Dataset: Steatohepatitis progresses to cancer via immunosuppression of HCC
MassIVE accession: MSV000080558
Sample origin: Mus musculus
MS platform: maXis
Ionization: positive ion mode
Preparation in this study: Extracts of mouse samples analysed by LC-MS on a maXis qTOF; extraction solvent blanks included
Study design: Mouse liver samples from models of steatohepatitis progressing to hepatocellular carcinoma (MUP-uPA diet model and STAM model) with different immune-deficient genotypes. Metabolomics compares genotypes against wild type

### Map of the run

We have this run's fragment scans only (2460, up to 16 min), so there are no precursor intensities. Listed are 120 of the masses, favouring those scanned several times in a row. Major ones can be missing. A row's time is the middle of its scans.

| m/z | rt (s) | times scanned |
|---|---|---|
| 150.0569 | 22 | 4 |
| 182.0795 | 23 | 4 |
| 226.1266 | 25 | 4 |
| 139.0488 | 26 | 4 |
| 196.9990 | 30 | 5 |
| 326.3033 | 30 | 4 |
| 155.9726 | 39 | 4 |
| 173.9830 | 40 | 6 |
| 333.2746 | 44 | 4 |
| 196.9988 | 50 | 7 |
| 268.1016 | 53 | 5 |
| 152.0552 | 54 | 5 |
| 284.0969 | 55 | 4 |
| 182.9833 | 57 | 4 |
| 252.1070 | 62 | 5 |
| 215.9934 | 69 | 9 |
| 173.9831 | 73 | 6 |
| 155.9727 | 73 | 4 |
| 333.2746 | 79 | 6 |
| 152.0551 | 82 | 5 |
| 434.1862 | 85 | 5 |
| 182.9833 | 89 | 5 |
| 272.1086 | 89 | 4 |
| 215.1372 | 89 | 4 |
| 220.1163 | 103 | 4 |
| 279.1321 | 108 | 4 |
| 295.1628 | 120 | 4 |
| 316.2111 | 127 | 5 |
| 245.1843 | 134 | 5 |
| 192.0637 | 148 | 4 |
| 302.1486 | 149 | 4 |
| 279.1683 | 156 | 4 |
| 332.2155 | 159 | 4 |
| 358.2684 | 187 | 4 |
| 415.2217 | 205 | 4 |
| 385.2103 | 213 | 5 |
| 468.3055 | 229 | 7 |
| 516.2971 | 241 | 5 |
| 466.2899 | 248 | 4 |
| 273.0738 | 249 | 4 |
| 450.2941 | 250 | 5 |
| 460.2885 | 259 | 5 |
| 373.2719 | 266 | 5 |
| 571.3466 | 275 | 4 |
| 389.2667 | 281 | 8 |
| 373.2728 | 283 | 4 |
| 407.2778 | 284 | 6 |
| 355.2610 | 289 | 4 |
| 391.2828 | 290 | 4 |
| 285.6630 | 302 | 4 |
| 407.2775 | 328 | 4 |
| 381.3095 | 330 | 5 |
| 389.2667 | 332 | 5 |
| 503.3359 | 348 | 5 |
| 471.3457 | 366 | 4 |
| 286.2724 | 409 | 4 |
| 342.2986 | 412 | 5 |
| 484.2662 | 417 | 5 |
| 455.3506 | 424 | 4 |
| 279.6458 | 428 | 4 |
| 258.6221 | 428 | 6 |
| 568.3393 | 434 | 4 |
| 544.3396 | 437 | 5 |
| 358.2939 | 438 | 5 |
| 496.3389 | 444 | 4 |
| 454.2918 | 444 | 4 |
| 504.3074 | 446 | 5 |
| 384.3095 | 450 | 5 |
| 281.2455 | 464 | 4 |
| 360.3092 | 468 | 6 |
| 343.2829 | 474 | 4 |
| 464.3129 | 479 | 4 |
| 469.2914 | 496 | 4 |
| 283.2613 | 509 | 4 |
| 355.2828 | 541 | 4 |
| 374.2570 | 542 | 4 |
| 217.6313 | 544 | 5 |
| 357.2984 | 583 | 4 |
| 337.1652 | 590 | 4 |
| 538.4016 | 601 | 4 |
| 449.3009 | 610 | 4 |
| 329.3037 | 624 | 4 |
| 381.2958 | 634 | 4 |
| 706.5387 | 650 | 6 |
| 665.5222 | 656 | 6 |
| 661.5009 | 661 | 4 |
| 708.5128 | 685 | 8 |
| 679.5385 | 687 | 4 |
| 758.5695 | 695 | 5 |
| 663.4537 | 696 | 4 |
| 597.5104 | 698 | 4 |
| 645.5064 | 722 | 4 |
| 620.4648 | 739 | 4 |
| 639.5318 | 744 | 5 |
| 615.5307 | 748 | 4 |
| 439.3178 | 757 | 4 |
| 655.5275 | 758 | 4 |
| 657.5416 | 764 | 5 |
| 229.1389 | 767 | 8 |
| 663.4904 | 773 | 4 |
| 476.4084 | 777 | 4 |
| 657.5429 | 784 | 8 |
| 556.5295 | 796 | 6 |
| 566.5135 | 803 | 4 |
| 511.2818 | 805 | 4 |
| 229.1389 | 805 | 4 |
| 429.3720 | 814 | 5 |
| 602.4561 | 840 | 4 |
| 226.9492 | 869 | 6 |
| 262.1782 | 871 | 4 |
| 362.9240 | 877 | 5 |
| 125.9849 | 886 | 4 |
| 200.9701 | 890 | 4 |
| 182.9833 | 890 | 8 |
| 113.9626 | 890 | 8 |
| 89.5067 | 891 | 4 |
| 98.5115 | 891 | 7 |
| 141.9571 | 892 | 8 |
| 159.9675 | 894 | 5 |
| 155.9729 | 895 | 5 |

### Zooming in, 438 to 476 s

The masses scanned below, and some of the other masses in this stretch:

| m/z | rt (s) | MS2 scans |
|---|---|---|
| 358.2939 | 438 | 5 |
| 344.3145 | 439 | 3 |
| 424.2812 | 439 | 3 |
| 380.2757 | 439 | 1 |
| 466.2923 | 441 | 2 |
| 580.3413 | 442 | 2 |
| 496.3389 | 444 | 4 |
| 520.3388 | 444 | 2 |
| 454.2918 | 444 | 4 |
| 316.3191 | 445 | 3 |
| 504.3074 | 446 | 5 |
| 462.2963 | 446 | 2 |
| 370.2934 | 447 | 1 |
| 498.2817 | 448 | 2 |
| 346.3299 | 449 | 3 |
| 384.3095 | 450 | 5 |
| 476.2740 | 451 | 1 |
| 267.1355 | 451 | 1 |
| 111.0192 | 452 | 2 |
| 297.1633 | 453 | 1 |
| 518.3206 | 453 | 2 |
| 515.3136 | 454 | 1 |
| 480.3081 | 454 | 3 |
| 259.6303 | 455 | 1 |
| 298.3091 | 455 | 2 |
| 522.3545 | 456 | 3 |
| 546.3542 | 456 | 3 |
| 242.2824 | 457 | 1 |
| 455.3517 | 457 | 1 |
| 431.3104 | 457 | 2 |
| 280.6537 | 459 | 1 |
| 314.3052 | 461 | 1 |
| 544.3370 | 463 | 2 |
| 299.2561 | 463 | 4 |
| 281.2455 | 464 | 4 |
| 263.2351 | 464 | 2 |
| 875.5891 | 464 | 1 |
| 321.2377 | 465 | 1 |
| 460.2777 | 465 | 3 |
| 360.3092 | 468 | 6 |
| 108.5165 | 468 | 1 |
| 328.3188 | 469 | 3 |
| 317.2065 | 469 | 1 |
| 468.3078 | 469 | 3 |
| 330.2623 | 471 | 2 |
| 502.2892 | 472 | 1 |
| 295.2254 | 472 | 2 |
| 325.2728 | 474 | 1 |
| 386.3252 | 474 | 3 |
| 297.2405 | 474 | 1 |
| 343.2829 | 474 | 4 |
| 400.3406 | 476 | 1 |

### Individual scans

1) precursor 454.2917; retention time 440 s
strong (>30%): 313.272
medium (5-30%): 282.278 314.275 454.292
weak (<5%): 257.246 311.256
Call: Level 3: LPE 16:0 | C21H44NO7P | [M+H]+.

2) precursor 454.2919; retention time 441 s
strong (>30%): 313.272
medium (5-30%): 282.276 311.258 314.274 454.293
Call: Level 3: LPE 16:0 | C21H44NO7P | [M+H]+. Branching and the place of the chain on the backbone are not determined.

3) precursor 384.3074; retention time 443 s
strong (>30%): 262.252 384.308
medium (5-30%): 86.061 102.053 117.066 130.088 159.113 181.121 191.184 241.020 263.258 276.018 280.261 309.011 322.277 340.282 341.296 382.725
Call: Best ion formula, uncertain: C22H42NO4+. A better scan would help confirm this.

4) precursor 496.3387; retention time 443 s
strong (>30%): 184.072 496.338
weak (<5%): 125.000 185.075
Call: Ion formula C24H51NO7P+; adduct and structure open.

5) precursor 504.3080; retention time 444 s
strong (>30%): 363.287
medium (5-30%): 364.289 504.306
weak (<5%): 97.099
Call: lysophosphatidylethanolamine; LPE 20:3; C25H46NO7P; [M+H]+.

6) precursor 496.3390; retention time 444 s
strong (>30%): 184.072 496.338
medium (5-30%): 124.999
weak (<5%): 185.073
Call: Ion formula C24H51NO7P+; adduct and structure open. Class: Glycerophospholipids.

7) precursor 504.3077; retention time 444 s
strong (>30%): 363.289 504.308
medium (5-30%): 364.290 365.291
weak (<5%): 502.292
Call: Fragments are those of a lysophosphatidylethanolamine. Mass fits LPE 20:3, C25H46NO7P, as [M+H]+. The chain is known only by its carbons and double bonds.

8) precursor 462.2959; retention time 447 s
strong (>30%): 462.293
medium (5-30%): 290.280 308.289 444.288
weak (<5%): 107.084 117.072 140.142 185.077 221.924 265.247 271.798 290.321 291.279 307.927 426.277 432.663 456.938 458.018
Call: Ion formula C23H45NO6P+; adduct and structure open. A better scan would help confirm this.

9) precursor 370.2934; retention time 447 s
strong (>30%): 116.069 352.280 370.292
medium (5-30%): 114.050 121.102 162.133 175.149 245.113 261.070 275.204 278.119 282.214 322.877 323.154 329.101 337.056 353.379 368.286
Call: Neutral losses: H2O to 352.280. Best ion formula, uncertain: C21H40NO4+.

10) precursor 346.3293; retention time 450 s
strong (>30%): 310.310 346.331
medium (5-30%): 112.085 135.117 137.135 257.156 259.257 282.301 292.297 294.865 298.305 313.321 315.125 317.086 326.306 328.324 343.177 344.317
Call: Neutral losses: 3 H2O to 292.297. Best ion formula, uncertain: C20H44NO3+.

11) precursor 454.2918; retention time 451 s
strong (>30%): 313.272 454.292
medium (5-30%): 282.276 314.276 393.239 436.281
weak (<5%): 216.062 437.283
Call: lysophosphatidylethanolamine; LPE 16:0; C21H44NO7P; [M+H]+.

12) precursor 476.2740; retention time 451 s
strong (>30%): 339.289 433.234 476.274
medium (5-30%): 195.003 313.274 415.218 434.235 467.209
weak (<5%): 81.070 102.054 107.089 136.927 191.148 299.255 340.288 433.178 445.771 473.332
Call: Best ion formula, uncertain: C21H44NNaO7P+.

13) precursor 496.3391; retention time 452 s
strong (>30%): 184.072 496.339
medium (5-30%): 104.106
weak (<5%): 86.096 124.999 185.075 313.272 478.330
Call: Level 3: LPC 16:0 | C24H50NO7P | [M+H]+.

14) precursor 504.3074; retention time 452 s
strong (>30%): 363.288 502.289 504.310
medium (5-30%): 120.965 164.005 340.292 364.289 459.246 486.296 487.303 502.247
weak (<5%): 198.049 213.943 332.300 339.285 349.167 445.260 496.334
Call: Precursor ion composition C25H47NO7P+; no structure assigned.

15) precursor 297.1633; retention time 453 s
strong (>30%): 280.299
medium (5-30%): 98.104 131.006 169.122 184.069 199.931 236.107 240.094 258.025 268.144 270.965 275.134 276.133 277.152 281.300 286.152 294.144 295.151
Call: Formula: undetermined. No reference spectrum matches.

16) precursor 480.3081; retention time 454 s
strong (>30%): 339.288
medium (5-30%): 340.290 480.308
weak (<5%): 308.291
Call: LPE 18:1, C23H46NO7P, [M+H]+; lysophosphatidylethanolamine by its class-specific fragments.

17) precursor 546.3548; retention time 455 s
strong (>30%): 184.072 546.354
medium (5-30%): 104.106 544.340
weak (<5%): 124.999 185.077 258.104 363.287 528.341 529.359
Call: lysophosphatidylcholine; LPC 20:3; C28H52NO7P; [M+H]+.

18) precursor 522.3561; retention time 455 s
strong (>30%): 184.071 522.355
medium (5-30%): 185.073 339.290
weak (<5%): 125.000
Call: Ion formula C26H53NO7P+; adduct and structure open.

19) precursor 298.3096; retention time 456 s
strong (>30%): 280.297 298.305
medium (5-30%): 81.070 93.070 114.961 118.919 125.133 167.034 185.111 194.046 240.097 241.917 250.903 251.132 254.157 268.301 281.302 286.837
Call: Ion formula C19H40NO+; adduct and structure open.

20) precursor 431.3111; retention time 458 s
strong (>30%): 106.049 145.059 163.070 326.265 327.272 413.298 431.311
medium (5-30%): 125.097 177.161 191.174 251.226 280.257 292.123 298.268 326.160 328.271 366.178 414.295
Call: C22H43N2O6+; most likely C22H42N2O6 as [M+H]+. No structure assigned.
Candidates for C22H42N2O6 [M+H]+, with the chance of each:
- N-3-hydroxy-13-methyl-hexadecanoyl glycyl-serine, CC(C)CCCCCCCCCCCC(O)CC(=O)NCC(=O)NC(CO)C(=O)O, p=46%
- CCCCCCCCCCCCCCC(O)CC(=O)NCC(=O)NC(CO)C(=O)O (in silico), p=4%
- not listed, p=50%

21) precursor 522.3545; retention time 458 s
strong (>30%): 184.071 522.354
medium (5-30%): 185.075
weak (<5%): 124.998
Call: Ion formula C26H53NO7P+; adduct and structure open.

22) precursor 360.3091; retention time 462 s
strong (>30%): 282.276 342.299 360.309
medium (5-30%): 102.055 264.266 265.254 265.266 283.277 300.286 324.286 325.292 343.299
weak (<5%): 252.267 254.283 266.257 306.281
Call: Level 3: C20H41NO4 | [M+H]+ | Cer 20:0;O3 or isomer.

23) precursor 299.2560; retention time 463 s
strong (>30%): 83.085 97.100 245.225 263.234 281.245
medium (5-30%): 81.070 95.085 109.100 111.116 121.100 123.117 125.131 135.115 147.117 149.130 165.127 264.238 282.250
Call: Ion formula C18H35O3+; adduct and structure open.

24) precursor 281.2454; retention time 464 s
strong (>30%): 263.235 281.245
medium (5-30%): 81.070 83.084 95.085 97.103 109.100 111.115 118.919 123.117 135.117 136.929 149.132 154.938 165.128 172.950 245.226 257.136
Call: Ion formula C18H33O2+; adduct and structure open.

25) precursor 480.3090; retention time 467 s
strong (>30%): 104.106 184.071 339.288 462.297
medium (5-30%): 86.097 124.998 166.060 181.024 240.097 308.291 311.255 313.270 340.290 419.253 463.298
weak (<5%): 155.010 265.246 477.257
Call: Ion formula C23H47NO7P+; adduct and structure open. Class: Glycerophospholipids.

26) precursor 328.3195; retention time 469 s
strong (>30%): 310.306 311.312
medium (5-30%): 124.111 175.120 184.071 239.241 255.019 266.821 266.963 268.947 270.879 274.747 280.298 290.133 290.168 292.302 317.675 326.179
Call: Ion formula C20H42NO2+; adduct and structure open.

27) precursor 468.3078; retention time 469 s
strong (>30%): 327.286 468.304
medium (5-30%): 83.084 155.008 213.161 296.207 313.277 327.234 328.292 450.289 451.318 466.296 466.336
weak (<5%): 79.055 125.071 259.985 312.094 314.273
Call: LPE 17:0, C22H46NO7P, [M+H]+; lysophosphatidylethanolamine by its class-specific fragments.

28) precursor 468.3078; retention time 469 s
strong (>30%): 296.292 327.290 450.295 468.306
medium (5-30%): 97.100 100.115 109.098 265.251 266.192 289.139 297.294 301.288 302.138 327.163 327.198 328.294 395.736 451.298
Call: Level 3: LPE 17:0 | C22H46NO7P | [M+H]+.

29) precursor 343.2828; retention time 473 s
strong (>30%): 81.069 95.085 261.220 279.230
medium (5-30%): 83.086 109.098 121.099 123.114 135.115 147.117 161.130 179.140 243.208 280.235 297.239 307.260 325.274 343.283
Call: Ion formula C20H39O4+; adduct and structure open.

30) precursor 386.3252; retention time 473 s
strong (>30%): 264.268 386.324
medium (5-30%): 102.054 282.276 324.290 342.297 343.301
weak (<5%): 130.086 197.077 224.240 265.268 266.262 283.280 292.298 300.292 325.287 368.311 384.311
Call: Ion formula C22H44NO4+; adduct and structure open.

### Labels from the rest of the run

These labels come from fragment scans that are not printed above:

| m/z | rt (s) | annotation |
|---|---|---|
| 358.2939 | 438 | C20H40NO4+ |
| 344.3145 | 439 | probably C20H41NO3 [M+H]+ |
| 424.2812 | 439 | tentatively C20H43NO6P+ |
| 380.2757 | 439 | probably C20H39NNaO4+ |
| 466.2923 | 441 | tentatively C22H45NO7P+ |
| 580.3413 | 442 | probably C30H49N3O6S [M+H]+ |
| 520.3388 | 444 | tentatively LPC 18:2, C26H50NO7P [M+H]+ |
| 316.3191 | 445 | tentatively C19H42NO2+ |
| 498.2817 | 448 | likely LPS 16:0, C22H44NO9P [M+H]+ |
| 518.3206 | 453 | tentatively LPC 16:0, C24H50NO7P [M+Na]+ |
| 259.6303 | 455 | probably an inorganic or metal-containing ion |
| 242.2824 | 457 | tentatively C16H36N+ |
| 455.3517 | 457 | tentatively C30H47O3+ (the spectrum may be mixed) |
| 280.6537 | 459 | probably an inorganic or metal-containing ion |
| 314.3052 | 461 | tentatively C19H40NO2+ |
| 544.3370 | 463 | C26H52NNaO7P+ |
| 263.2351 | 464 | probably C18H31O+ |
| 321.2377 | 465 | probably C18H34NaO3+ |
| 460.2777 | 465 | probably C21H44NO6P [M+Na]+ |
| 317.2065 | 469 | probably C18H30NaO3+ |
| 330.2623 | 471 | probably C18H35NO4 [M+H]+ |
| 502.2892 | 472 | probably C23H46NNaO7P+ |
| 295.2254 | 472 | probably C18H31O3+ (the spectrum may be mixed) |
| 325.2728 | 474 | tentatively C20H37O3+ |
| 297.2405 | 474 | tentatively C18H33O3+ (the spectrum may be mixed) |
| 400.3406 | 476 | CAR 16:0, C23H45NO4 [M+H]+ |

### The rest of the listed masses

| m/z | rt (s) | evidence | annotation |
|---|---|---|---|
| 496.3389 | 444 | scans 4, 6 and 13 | LPC 16:0, C24H50NO7P [M+H]+ |
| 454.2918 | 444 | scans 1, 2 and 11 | LPE 16:0, C21H44NO7P [M+H]+ |
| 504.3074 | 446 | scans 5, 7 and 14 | LPE 20:3, C25H46NO7P [M+H]+ |
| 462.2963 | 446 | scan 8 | probably C23H45NO6P+ |
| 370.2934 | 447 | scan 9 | tentatively C21H40NO4+ |
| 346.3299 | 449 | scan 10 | tentatively C20H44NO3+ |
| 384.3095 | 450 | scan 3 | tentatively C22H42NO4+ |
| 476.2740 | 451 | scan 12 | tentatively C21H44NNaO7P+ |
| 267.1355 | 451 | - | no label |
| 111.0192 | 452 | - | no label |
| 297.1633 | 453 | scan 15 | no label |
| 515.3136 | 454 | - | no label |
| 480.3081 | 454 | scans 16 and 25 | LPE 18:1, C23H46NO7P [M+H]+ |
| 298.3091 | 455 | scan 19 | C19H40NO+ |
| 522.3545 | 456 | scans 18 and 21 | C26H53NO7P+ |
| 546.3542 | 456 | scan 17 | LPC 20:3, C28H52NO7P [M+H]+ |
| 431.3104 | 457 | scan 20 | probably C22H42N2O6 [M+H]+ |
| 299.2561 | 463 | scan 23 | C18H35O3+ |
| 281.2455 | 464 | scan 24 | C18H33O2+ |
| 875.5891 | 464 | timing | probably [2M+H]+ of the molecule that gives 460.2777 (C21H44NO6P) |
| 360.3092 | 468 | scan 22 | tentatively Cer 20:0;O3 or an isomer, C20H41NO4 [M+H]+ |
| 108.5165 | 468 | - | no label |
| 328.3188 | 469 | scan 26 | C20H42NO2+ |
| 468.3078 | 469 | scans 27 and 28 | LPE 17:0, C22H46NO7P [M+H]+ |
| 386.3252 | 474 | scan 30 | C22H44NO4+ |
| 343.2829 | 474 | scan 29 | C20H39O4+ |

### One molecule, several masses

- At 465 s, 2 masses probably come from one molecule, C21H44NO6P: 460.2777 [M+Na]+ and 875.5891 [2M+H]+.